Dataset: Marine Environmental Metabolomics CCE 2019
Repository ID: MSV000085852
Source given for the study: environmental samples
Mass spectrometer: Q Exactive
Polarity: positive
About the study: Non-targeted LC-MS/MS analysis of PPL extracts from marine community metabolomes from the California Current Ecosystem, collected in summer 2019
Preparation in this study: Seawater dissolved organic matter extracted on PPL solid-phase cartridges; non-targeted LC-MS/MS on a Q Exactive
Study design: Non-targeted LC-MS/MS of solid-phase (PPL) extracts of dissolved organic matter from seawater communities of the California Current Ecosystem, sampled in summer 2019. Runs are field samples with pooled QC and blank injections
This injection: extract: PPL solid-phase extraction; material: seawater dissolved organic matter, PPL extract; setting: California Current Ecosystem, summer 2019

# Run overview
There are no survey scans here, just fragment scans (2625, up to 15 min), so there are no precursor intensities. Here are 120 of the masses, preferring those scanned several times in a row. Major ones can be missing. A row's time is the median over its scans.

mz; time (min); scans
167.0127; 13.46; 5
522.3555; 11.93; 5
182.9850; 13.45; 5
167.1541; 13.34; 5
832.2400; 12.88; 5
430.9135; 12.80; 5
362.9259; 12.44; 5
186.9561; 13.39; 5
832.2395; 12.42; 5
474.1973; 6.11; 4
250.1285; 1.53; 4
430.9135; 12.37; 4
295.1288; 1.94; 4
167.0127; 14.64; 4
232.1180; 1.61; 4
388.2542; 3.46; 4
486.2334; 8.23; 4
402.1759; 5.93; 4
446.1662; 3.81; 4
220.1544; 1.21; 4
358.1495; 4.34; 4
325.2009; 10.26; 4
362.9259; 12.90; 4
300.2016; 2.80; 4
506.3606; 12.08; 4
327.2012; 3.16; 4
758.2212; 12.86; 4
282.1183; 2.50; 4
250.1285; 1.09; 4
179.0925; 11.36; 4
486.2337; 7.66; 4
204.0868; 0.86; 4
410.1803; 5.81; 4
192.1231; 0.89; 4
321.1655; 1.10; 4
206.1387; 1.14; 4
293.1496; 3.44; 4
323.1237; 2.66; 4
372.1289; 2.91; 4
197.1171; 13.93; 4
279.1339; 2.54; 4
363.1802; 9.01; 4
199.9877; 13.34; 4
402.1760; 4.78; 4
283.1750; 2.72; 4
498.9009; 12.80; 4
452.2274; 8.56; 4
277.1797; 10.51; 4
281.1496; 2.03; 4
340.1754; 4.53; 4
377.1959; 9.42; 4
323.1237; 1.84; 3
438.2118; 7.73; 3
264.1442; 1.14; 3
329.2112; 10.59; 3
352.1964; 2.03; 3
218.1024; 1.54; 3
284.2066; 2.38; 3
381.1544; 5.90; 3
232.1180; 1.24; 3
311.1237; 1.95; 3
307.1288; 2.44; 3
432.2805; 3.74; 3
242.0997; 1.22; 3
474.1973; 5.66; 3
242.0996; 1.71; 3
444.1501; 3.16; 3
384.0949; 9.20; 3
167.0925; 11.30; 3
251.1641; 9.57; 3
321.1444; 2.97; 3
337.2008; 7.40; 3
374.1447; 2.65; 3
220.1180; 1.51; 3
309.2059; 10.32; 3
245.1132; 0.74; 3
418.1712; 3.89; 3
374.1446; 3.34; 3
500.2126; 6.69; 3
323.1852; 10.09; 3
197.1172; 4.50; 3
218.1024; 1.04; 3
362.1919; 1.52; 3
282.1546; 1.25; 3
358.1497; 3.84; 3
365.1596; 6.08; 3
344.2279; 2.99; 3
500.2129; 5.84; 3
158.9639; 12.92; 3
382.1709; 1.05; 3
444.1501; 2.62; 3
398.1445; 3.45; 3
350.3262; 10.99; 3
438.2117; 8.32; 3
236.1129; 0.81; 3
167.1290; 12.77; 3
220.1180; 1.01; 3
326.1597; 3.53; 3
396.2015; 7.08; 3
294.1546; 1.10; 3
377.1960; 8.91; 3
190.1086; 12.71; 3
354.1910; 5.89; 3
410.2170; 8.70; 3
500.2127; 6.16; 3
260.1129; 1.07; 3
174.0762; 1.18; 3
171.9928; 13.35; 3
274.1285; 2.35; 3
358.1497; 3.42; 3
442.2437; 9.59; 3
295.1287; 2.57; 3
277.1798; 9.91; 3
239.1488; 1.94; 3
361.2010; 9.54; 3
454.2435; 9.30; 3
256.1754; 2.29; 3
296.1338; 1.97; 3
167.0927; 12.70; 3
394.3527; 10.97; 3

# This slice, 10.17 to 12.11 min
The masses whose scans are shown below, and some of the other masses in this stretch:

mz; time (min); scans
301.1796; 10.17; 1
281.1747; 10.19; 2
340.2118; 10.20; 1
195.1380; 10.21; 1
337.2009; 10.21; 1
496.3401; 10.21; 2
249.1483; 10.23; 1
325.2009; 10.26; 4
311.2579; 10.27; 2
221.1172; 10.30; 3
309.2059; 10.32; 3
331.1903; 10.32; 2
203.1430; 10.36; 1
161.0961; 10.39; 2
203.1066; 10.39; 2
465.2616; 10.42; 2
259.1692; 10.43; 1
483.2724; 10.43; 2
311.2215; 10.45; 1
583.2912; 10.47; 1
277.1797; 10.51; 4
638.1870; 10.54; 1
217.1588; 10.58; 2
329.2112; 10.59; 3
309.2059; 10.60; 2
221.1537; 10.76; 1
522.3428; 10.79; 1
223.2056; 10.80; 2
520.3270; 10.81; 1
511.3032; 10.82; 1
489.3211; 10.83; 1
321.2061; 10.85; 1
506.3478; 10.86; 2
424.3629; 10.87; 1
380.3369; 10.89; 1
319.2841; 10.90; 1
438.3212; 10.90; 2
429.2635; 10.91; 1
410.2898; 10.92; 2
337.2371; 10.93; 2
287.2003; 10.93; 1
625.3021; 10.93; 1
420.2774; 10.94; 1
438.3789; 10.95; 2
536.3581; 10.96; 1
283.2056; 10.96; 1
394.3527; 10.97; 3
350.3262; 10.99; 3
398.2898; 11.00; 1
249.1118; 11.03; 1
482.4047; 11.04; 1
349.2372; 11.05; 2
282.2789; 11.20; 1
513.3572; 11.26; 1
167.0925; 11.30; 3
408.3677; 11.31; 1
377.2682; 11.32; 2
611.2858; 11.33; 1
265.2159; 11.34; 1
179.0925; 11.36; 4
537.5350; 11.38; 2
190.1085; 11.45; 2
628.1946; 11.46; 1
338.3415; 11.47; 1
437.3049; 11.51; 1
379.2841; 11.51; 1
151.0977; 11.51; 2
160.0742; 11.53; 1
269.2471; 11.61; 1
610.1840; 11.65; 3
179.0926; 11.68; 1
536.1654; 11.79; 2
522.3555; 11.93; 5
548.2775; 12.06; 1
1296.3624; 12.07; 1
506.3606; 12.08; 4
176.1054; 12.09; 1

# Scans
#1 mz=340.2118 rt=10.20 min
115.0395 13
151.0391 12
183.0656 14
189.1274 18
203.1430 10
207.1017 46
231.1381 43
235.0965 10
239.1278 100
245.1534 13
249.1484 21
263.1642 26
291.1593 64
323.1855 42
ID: Likely formula C18H26O5 ([M+NH4]+, ion C18H30NO5+).
Annotated peaks: 323.1855 = C18H27O5+ loss of NH3 | 291.1593 = C17H23O4+ | 263.1642 = C16H23O3+ loss of C2H7NO2 | 249.1484 = C15H21O3+ loss of C3H9NO2 | 245.1534 = C16H21O2+ | 239.1278 = C13H19O4+ loss of C5H11NO | 231.1381 = C15H19O2+ | 207.1017 = C12H15O3+ loss of C6H15NO2 | 203.1430 = C14H19O+ loss of C4H11NO4 | 189.1274 = C13H17O+ loss of C5H13NO4 | 183.0656 = C9H11O4+ loss of C9H19NO | 151.0391 = C8H7O3+ loss of C10H23NO2 | 115.0395 = C5H7O3+

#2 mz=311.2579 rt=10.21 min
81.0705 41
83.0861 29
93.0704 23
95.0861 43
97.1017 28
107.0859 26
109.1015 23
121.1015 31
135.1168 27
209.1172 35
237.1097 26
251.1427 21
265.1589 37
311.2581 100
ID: The ion is C19H35O3+.
Annotated peaks: 311.2581 = C19H35O3+ (precursor) | 135.1168 = C10H15+ loss of C9H20O3 | 121.1015 = C9H13+ loss of C10H22O3 | 109.1015 = C8H13+ | 107.0859 = C8H11+ | 97.1017 = C7H13+ | 95.0861 = C7H11+ | 93.0704 = C7H9+ | 83.0861 = C6H11+ | 81.0705 = C6H9+

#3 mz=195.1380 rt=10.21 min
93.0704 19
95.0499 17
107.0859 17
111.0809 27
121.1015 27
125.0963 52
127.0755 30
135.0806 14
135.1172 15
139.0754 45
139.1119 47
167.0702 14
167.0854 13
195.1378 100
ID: The ion is C12H19O2+.
Annotated peaks: 195.1378 = C12H19O2+ (precursor) | 139.1119 = C9H15O+ loss of C3H4O | 139.0754 = C8H11O2+ loss of C4H8 | 135.1172 = C10H15+ loss of C2H4O2 | 135.0806 = C9H11O+ loss of C3H8O | 127.0755 = C7H11O2+ loss of C5H8 | 125.0963 = C8H13O+ loss of C4H6O | 121.1015 = C9H13+ loss of C3H6O2 | 111.0809 = C7H11O+ loss of C5H8O | 107.0859 = C8H11+ loss of C4H8O2 | 95.0499 = C6H7O+ loss of C6H12O | 93.0704 = C7H9+ loss of C5H10O2

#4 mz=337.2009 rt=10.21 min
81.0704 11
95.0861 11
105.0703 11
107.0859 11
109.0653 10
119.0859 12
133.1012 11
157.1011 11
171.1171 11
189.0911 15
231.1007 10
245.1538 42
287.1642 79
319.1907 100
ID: Likely formula C19H28O5 ([M+H]+, ion C19H29O5+).
Annotated peaks: 319.1907 = C19H27O4+ loss of H2O | 287.1642 = C18H23O3+ | 245.1538 = C16H21O2+ loss of C3H8O3 | 189.0911 = C12H13O2+ loss of C7H16O3 | 171.1171 = C13H15+ loss of C6H14O5 | 157.1011 = C12H13+ loss of C7H16O5 | 133.1012 = C10H13+ | 119.0859 = C9H11+ | 109.0653 = C7H9O+ | 107.0859 = C8H11+ | 105.0703 = C8H9+ | 95.0861 = C7H11+ | 81.0704 = C6H9+

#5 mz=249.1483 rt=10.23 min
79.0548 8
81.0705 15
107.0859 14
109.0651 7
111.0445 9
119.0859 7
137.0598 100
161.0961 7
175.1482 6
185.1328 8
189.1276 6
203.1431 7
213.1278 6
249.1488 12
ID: The ion is C15H21O3+.
Annotated peaks: 249.1488 = C15H21O3+ (precursor) | 213.1278 = C15H17O+ loss of 2 H2O | 203.1431 = C14H19O+ loss of CH2O2 | 189.1276 = C13H17O+ loss of C2H4O2 | 185.1328 = C14H17+ loss of CH2O2 + H2O | 175.1482 = C13H19+ loss of C2H2O3 | 161.0961 = C11H13O+ loss of C4H8O2 | 137.0598 = C8H9O2+ loss of C7H12O | 119.0859 = C9H11+ loss of C6H10O3 | 111.0445 = C6H7O2+ loss of C9H14O | 109.0651 = C7H9O+ loss of C8H12O2 | 107.0859 = C8H11+ loss of C7H10O3 | 81.0705 = C6H9+ loss of C9H12O3 | 79.0548 = C6H7+ loss of C9H14O3

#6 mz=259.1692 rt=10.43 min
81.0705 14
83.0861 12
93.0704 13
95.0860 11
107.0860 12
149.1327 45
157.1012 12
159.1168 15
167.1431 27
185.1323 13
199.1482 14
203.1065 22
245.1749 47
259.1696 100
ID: The ion is C17H23O2+.
Annotated peaks: 259.1696 = C17H23O2+ (precursor) | 203.1065 = C13H15O2+ loss of C4H8 | 199.1482 = C15H19+ loss of C2H4O2 | 185.1323 = C14H17+ loss of C3H6O2 | 167.1431 = C11H19O+ loss of C6H4O | 159.1168 = C12H15+ loss of C5H8O2 | 157.1012 = C12H13+ loss of C5H10O2 | 149.1327 = C11H17+ loss of C6H6O2 | 107.0860 = C8H11+ loss of C9H12O2 | 95.0860 = C7H11+ loss of C10H12O2 | 93.0704 = C7H9+ loss of C10H14O2 | 83.0861 = C6H11+ loss of C11H12O2 | 81.0705 = C6H9+ loss of C11H14O2

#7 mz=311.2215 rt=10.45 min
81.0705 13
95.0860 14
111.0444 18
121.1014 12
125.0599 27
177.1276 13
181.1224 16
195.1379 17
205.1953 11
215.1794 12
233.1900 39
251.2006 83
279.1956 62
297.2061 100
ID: The ion is C18H31O4+.
Annotated peaks: 297.2061 = C17H29O4+ loss of CH2 | 279.1956 = C17H27O3+ loss of CH4O | 251.2006 = C16H27O2+ loss of C2H4O2 | 233.1900 = C16H25O+ loss of C2H6O3 | 215.1794 = C16H23+ | 205.1953 = C15H25+ loss of C3H6O4 | 195.1379 = C12H19O2+ loss of C6H12O2 | 181.1224 = C11H17O2+ loss of C7H14O2 | 177.1276 = C12H17O+ loss of C6H14O3 | 125.0599 = C7H9O2+ loss of C11H22O2 | 121.1014 = C9H13+ loss of C9H18O4 | 111.0444 = C6H7O2+ | 95.0860 = C7H11+ | 81.0705 = C6H9+

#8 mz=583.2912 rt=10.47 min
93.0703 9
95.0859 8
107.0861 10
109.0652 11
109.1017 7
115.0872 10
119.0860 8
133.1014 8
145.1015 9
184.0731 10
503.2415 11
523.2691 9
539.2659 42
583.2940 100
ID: Low-mass fragments fit 145.1015 C11H13+, 133.1014 C10H13+, 119.0860 C9H11+, 115.0872 C5H11N2O+, 109.1017 C8H13+, 109.0652 C7H9O+, 107.0861 C8H11+, 95.0859 C7H11+, 93.0703 C7H9+. Tentative formulas, best first: C34H39N4O5+ 0.35.

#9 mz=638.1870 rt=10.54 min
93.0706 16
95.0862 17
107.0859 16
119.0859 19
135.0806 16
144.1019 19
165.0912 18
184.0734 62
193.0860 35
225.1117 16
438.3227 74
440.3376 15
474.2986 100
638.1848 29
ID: Low-mass fragments fit 144.1019 C7H14NO2+, 135.0806 C9H11O+, 119.0859 C9H11+, 107.0859 C8H11+, 95.0862 C7H11+, 93.0706 C7H9+.

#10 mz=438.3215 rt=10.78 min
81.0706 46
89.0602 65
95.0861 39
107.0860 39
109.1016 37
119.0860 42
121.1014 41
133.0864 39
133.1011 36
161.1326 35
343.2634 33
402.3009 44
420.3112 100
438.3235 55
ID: The ion is C25H44NO5+.
Annotated peaks: 438.3235 = C25H44NO5+ (precursor) | 420.3112 = C25H42NO4+ loss of H2O | 402.3009 = C25H40NO3+ loss of 2 H2O | 343.2634 = C23H35O2+ | 161.1326 = C12H17+ | 133.1011 = C10H13+ | 121.1014 = C9H13+ | 119.0860 = C9H11+ | 109.1016 = C8H13+ | 107.0860 = C8H11+ | 95.0861 = C7H11+ | 81.0706 = C6H9+

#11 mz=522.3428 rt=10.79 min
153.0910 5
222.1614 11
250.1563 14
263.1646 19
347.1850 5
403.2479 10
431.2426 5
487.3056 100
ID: The ion is C29H48NO7+.
Annotated peaks: 487.3056 = C29H43O6+ loss of H2O + NH3 | 403.2479 = C24H35O5+ loss of C5H13NO2 | 347.1850 = C20H27O5+ loss of C9H21NO2 | 263.1646 = C16H23O3+ | 250.1563 = C15H22O3+• | 222.1614 = C14H22O2+• | 153.0910 = C9H13O2+

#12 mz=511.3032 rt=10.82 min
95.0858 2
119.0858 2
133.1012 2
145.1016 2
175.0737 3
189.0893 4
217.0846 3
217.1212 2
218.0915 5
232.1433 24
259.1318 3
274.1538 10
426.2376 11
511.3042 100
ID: Likely formula C29H44O6 ([M+Na]+, ion C29H44NaO6+). Another ion of the same compound would help confirm this.
Annotated peaks: 511.3042 = C29H44NaO6+ (precursor) | 426.2376 = C24H35NaO5+• | 274.1538 = C15H23NaO3+• | 259.1318 = C14H20NaO3+ | 218.0915 = C11H15NaO3+• | 217.1212 = C12H18NaO2+ | 217.0846 = C11H14NaO3+ | 189.0893 = C10H14NaO2+ | 175.0737 = C9H12NaO2+ | 145.1016 = C11H13+ | 133.1012 = C10H13+ | 119.0858 = C9H11+ | 95.0858 = C7H11+

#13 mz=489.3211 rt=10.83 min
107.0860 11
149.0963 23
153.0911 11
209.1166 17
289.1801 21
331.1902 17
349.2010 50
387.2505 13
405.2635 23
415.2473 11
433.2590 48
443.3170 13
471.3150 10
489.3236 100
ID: Appears at about the same time as scan 12, and the two masses fit one molecule, C29H44O6, as [M+Na]+ there and [M+H]+ here. The ion is then C29H45O6+.
Annotated peaks: 489.3236 = C29H45O6+ (precursor) | 443.3170 = C28H43O4+ loss of CH2O2 | 433.2590 = C25H37O6+ loss of C4H8 | 405.2635 = C24H37O5+ loss of C5H8O | 349.2010 = C20H29O5+ loss of C9H16O | 331.1902 = C20H27O4+ loss of C9H18O2 | 289.1801 = C18H25O3+ | 153.0911 = C9H13O2+ | 149.0963 = C10H13O+ | 107.0860 = C8H11+

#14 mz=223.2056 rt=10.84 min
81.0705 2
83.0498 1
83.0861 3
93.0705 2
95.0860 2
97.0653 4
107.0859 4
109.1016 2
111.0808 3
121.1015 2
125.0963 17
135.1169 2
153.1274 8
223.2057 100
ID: Likely formula C15H26O ([M+H]+, ion C15H27O+).
Possible structures for C15H26O [M+H]+ (probability): 3-heptyl-5,5-dimethylcyclohex-2-en-1-one, CCCCCCCC1=CC(=O)CC(C)(C)C1 (0.43) | something else (0.57)
Annotated peaks: 223.2057 = C15H27O+ (precursor) | 153.1274 = C10H17O+ loss of C5H10 | 135.1169 = C10H15+ loss of C5H12O | 125.0963 = C8H13O+ loss of C7H14 | 121.1015 = C9H13+ loss of C6H14O | 111.0808 = C7H11O+ loss of C8H16 | 109.1016 = C8H13+ loss of C7H14O | 107.0859 = C8H11+ loss of C7H16O | 97.0653 = C6H9O+ loss of C9H18 | 95.0860 = C7H11+ loss of C8H16O | 93.0705 = C7H9+ loss of C8H18O | 83.0861 = C6H11+ loss of C9H16O | 83.0498 = C5H7O+ loss of C10H20 | 81.0705 = C6H9+ loss of C9H18O

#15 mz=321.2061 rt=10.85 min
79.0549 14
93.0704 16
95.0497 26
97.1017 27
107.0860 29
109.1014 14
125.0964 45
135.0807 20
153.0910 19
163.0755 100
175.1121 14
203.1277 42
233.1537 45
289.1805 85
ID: Likely formula C19H28O4 ([M+H]+, ion C19H29O4+).
Annotated peaks: 289.1805 = C18H25O3+ loss of CH4O | 233.1537 = C15H21O2+ loss of C4H8O2 | 203.1277 = C10H19O4+ loss of C9H10 | 175.1121 = C12H15O+ loss of C7H14O3 | 163.0755 = C10H11O2+ loss of C9H18O2 | 153.0910 = C9H13O2+ loss of C10H16O2 | 135.0807 = C9H11O+ loss of C10H18O3 | 125.0964 = C8H13O+ loss of C11H16O3 | 109.1014 = C8H13+ | 107.0860 = C8H11+ | 97.1017 = C7H13+ | 95.0497 = C6H7O+ | 93.0704 = C7H9+ | 79.0549 = C6H7+

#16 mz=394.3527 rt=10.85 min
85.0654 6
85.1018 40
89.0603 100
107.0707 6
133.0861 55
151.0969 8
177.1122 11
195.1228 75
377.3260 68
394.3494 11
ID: Likely formula C21H44O5 ([M+NH4]+, ion C21H48NO5+).
Possible structures for C21H44O5 [M+NH4]+ (probability): 2-[2-[2-(2-tridecoxyethoxy)ethoxy]ethoxy]ethanol, CCCCCCCCCCCCCOCCOCCOCCOCCO (0.39) | 2-[2-[2-[2-(11-methyldodecoxy)ethoxy]ethoxy]ethoxy]ethanol, CC(C)CCCCCCCCCCOCCOCCOCCOCCO (0.11) | CCCCCCCCCC(C)CCOCCOCCOCCOCCO (in silico) (0.03) | something else (0.47)
Annotated peaks: 394.3494 = C21H48NO5+ (precursor) | 377.3260 = C21H45O5+ loss of NH3 | 195.1228 = C8H19O5+ loss of C13H29N | 151.0969 = C6H15O4+ | 107.0707 = C4H11O3+ | 85.1018 = C6H13+ | 85.0654 = C5H9O+

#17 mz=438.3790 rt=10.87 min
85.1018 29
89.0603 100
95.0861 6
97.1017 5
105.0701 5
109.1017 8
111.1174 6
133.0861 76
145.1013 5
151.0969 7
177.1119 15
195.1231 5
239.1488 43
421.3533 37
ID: Likely formula C23H48O6 ([M+NH4]+, ion C23H52NO6+).
Annotated peaks: 421.3533 = C23H49O6+ loss of NH3 | 239.1488 = C10H23O6+ loss of C13H29N | 195.1231 = C8H19O5+ | 151.0969 = C6H15O4+ | 145.1013 = C11H13+ | 111.1174 = C8H15+ | 109.1017 = C8H13+ | 105.0701 = C8H9+ | 97.1017 = C7H13+ | 95.0861 = C7H11+ | 85.1018 = C6H13+

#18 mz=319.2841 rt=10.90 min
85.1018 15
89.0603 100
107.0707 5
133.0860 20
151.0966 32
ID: Neutral formula C18H38O4 ([M+H]+); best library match Triethylene Glycol Monododecyl Ether, SMILES O(CCCCCCCCCCCC)CCOCCOCCO. Branching and double-bond position are not determined by this spectrum.
Annotated peaks: 151.0966 = C6H15O4+ loss of C12H24 | 107.0707 = C4H11O3+ | 85.1018 = C6H13+

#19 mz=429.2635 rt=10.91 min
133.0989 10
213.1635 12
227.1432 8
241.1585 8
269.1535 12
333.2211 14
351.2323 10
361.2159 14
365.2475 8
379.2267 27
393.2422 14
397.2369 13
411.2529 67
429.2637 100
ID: The ion is C26H37O5+.
Annotated peaks: 429.2637 = C26H37O5+ (precursor) | 411.2529 = C26H35O4+ loss of H2O | 393.2422 = C26H33O3+ loss of 2 H2O | 379.2267 = C25H31O3+ | 365.2475 = C25H33O2+ loss of CH2O2 + H2O | 351.2323 = C24H31O2+ loss of C2H6O3 | 333.2211 = C24H29O+ | 269.1535 = C18H21O2+ loss of C8H16O3 | 241.1585 = C17H21O+ loss of C9H16O4 | 227.1432 = C16H19O+ | 213.1635 = C16H21+

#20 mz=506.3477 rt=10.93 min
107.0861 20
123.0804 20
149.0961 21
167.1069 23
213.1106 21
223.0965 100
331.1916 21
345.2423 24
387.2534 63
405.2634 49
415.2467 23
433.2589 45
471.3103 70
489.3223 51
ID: Appears at about the same time as scan 12, and the two masses fit one molecule, C29H44O6, as [M+Na]+ there and [M+NH4]+ here. So this ion is probably C29H48NO6+.
Annotated peaks: 489.3223 = C29H45O6+ loss of NH3 | 471.3103 = C29H43O5+ loss of H2O + NH3 | 433.2589 = C25H37O6+ loss of C4H11N | 405.2634 = C24H37O5+ loss of C5H11NO | 387.2534 = C24H35O4+ loss of C5H13NO2 | 345.2423 = C22H33O3+ loss of C7H15NO3 | 331.1916 = C20H27O4+ loss of C9H21NO2 | 223.0965 = C12H15O4+ | 167.1069 = C10H15O2+ | 149.0961 = C10H13O+ | 123.0804 = C8H11O+ | 107.0861 = C8H11+

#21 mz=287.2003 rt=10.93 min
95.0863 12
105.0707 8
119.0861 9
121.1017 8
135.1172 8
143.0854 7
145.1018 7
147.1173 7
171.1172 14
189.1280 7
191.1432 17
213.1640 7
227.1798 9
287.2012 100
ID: The ion is C19H27O2+.
Annotated peaks: 287.2012 = C19H27O2+ (precursor) | 227.1798 = C17H23+ loss of C2H4O2 | 213.1640 = C16H21+ loss of C3H6O2 | 191.1432 = C13H19O+ loss of C6H8O | 189.1280 = C13H17O+ loss of C6H10O | 171.1172 = C13H15+ loss of C6H12O2 | 147.1173 = C11H15+ loss of C8H12O2 | 145.1018 = C11H13+ loss of C8H14O2 | 143.0854 = C11H11+ loss of C8H16O2 | 135.1172 = C10H15+ loss of C9H12O2 | 121.1017 = C9H13+ loss of C10H14O2 | 119.0861 = C9H11+ loss of C10H16O2 | 105.0707 = C8H9+ loss of C11H18O2 | 95.0863 = C7H11+ loss of C12H16O2

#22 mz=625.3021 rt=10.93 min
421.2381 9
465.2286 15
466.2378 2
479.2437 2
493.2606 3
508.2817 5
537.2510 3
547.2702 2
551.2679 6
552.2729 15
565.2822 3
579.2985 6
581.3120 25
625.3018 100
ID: Likely formula C36H40N4O6 ([M+H]+, ion C36H41N4O6+). Class: Tetrapyrroles and derivatives.
Possible structures for C36H40N4O6 [M+H]+ (probability): C=Cc1c(C)c2cc3nc(c(CC(=O)OC)c4nc(cc5[nH]c(cc1[nH]2)c(C)c5CC)C(C)=C4C(=O)O)C(CCC(=O)OC)C3C (0.22) | something else (0.78)
Annotated peaks: 625.3018 = C36H41N4O6+ (precursor) | 581.3120 = C35H41N4O4+ loss of CO2 | 579.2985 = C35H39N4O4+ loss of CH2O2 | 565.2822 = C34H37N4O4+ loss of C2H4O2 | 552.2729 = C33H36N4O4+• | 547.2702 = C34H35N4O3+ loss of C2H6O3 | 537.2510 = C32H33N4O4+ loss of C4H8O2 | 493.2606 = C31H33N4O2+ loss of C5H8O4 | 479.2437 = C29H35O6+ loss of C7H6N4 | 421.2381 = C27H33O4+

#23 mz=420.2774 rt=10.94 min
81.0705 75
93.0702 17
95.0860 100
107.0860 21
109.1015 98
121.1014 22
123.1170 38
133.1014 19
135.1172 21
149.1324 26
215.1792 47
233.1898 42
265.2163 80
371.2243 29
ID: Likely formula C21H38O5S ([M+NH4]+, ion C21H42NO5S+).
Annotated peaks: 265.2163 = C17H29O2+ | 215.1792 = C16H23+ | 149.1324 = C11H17+ | 135.1172 = C10H15+ | 133.1014 = C10H13+ | 123.1170 = C9H15+ | 121.1014 = C9H13+ | 109.1015 = C8H13+ | 107.0860 = C8H11+ | 95.0860 = C7H11+ | 93.0702 = C7H9+ | 81.0705 = C6H9+

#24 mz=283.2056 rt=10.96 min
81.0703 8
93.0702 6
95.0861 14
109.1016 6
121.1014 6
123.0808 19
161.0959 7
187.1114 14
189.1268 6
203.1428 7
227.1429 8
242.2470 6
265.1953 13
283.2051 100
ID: The ion is C20H27O+.
Annotated peaks: 283.2051 = C20H27O+ (precursor) | 265.1953 = C20H25+ loss of H2O | 227.1429 = C16H19O+ loss of C4H8 | 203.1428 = C14H19O+ loss of C6H8 | 187.1114 = C13H15O+ loss of C7H12 | 161.0959 = C11H13O+ loss of C9H14 | 123.0808 = C8H11O+ loss of C12H16 | 121.1014 = C9H13+ loss of C11H14O | 109.1016 = C8H13+ loss of C12H14O | 95.0861 = C7H11+ loss of C13H16O | 93.0702 = C7H9+ loss of C13H18O | 81.0703 = C6H9+

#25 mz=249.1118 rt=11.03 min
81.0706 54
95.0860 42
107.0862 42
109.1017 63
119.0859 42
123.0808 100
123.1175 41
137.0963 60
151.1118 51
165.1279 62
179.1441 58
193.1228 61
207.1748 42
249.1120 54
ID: Best ion formula, uncertain: C14H17O4+.
Annotated peaks: 249.1120 = C14H17O4+ (precursor) | 193.1228 = C12H17O2+ loss of C2O2 | 165.1279 = C11H17O+ loss of C3O3 | 151.1118 = C10H15O+ loss of C4H2O3 | 137.0963 = C9H13O+ loss of C5H4O3 | 123.0808 = C8H11O+ loss of C6H6O3 | 119.0859 = C9H11+ loss of C5H6O4 | 109.1017 = C8H13+ loss of C6H4O4 | 107.0862 = C8H11+ loss of C6H6O4 | 95.0860 = C7H11+ loss of C7H6O4 | 81.0706 = C6H9+ loss of C8H8O4

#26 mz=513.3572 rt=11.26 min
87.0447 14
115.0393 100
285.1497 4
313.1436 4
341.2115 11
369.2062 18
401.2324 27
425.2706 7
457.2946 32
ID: The ion is C32H49O5+.
Annotated peaks: 457.2946 = C28H41O5+ loss of C4H8 | 425.2706 = C27H37O4+ loss of C5H12O | 401.2324 = C24H33O5+ loss of C8H16 | 369.2062 = C23H29O4+ loss of C9H20O | 341.2115 = C22H29O3+ loss of C10H20O2 | 313.1436 = C19H21O4+ | 285.1497 = C18H21O3+ | 115.0393 = C5H7O3+ | 87.0447 = C4H7O2+

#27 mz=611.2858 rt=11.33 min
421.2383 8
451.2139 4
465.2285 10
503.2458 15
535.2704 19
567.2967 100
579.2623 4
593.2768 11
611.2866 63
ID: Likely formula C35H38N4O6 ([M+H]+, ion C35H39N4O6+). Class: Tetrapyrroles and derivatives.
Possible structures for C35H38N4O6 [M+H]+ (probability): CCC1c2cc3[nH]c4c(c3C)C(=O)C(C(=O)O)c4c3nc(cc4[nH]c(cc(n2)C1C)c(C(C)=O)c4C)C(C)C3CCC(=O)OC (0.19) | CCC1c2cc3[nH]c4c(c3C)C(=O)C(C(=O)OC)c4c3nc(cc4[nH]c(cc(n2)C1C)c(C(C)=O)c4C)C(C)C3CCC(=O)O (0.04) | something else (0.77)
Annotated peaks: 611.2866 = C35H39N4O6+ (precursor) | 593.2768 = C35H37N4O5+ loss of H2O | 579.2623 = C34H35N4O5+ loss of CH4O | 567.2967 = C34H39N4O4+ loss of CO2 | 535.2704 = C33H35N4O3+ loss of C2H4O3 | 421.2383 = C27H33O4+ loss of C8H6N4O2

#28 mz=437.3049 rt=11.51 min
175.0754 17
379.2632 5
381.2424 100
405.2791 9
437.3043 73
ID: The ion is C29H41O3+.
Annotated peaks: 437.3043 = C29H41O3+ (precursor) | 405.2791 = C28H37O2+ loss of CH4O | 381.2424 = C25H33O3+ loss of C4H8 | 379.2632 = C26H35O2+ loss of C3H6O | 175.0754 = C11H11O2+

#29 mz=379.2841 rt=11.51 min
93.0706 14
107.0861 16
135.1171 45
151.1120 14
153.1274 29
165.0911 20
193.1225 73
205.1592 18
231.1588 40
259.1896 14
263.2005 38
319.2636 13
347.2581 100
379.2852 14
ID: The ion is C23H39O4+.
Annotated peaks: 379.2852 = C23H39O4+ (precursor) | 347.2581 = C22H35O3+ loss of CH4O | 319.2636 = C21H35O2+ loss of C2H4O2 | 263.2005 = C17H27O2+ loss of C6H12O2 | 231.1588 = C12H23O4+ loss of C11H16 | 205.1592 = C14H21O+ loss of C9H18O3 | 193.1225 = C12H17O2+ loss of C11H22O2 | 165.0911 = C10H13O2+ | 153.1274 = C10H17O+ | 151.1120 = C10H15O+ | 135.1171 = C10H15+ | 107.0861 = C8H11+ | 93.0706 = C7H9+

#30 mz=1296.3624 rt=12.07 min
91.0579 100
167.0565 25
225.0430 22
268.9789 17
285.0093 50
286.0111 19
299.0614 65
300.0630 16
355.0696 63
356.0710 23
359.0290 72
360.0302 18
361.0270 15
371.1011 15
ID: Reads as siloxane background ion.

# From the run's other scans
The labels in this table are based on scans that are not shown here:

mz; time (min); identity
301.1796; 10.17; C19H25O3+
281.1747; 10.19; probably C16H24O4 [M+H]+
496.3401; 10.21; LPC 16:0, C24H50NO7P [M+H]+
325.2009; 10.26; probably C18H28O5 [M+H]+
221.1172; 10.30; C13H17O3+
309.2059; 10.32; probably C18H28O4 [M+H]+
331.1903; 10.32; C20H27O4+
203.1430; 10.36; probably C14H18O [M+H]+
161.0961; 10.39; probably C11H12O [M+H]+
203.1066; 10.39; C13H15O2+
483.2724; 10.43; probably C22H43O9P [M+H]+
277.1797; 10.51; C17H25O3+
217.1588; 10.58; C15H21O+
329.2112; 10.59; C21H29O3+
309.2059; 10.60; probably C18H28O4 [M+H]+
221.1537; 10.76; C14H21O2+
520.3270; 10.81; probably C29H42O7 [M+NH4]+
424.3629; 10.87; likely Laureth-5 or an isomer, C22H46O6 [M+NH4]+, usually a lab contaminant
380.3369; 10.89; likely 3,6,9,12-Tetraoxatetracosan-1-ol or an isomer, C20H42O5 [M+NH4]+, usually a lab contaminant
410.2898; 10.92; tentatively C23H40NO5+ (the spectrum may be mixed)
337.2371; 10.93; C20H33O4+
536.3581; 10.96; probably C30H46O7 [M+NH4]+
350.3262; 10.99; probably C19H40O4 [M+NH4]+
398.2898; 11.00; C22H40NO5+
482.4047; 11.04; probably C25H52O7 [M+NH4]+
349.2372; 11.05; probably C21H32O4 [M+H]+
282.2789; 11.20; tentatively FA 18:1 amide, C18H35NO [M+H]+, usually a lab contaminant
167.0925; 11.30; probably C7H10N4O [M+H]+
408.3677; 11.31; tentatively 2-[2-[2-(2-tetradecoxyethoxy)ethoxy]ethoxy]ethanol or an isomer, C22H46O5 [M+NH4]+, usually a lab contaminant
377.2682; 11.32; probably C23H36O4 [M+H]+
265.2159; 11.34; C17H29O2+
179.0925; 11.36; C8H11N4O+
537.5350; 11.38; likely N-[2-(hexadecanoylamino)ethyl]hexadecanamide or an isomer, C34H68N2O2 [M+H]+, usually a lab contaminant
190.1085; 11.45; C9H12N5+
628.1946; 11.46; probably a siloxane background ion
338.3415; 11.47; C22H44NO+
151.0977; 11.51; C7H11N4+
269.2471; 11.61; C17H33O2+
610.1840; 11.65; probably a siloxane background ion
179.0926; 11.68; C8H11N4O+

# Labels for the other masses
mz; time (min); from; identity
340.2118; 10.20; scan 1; probably C18H26O5 [M+NH4]+
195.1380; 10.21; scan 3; C12H19O2+
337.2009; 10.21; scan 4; probably C19H28O5 [M+H]+
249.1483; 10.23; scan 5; C15H21O3+
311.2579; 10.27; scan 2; C19H35O3+
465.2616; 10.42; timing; probably [M+H-H2O]+ of the molecule that gives 483.2724 (C22H43O9P)
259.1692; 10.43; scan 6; C17H23O2+
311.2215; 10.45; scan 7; C18H31O4+
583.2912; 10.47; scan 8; no label
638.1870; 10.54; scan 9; no label
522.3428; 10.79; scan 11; C29H48NO7+
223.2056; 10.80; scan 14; probably C15H26O [M+H]+
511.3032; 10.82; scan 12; probably C29H44O6 [M+Na]+
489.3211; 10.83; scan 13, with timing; probably [M+H]+ of the molecule that gives 511.3032 (C29H44O6)
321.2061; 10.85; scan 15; probably C19H28O4 [M+H]+
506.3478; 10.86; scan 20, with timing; probably [M+NH4]+ of the molecule that gives 511.3032 (C29H44O6)
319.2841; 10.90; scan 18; putatively Triethylene Glycol Monododecyl Ether or an isomer, C18H38O4 [M+H]+, usually a lab contaminant
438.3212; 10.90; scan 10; C25H44NO5+
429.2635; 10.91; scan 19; C26H37O5+
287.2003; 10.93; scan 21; C19H27O2+
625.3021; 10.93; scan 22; probably C36H40N4O6 [M+H]+
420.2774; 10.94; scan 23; probably C21H38O5S [M+NH4]+
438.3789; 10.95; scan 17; probably C23H48O6 [M+NH4]+
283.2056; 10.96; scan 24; C20H27O+
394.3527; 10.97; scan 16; probably C21H44O5 [M+NH4]+
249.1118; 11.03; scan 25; tentatively C14H17O4+
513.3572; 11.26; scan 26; C32H49O5+
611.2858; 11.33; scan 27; probably C35H38N4O6 [M+H]+
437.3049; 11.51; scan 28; C29H41O3+
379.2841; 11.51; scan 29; C23H39O4+
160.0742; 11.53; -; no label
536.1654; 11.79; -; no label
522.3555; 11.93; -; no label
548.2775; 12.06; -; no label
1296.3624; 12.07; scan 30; probably a siloxane background ion
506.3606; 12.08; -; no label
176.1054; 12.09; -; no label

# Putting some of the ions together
- At 10.43 min, 2 masses probably come from one molecule, C22H43O9P: 483.2724 [M+H]+ and 465.2616 [M+H-H2O]+.
- At 10.82 min, 3 masses probably come from one molecule, C29H44O6: 511.3032 [M+Na]+, 489.3211 [M+H]+ and 506.3478 [M+NH4]+.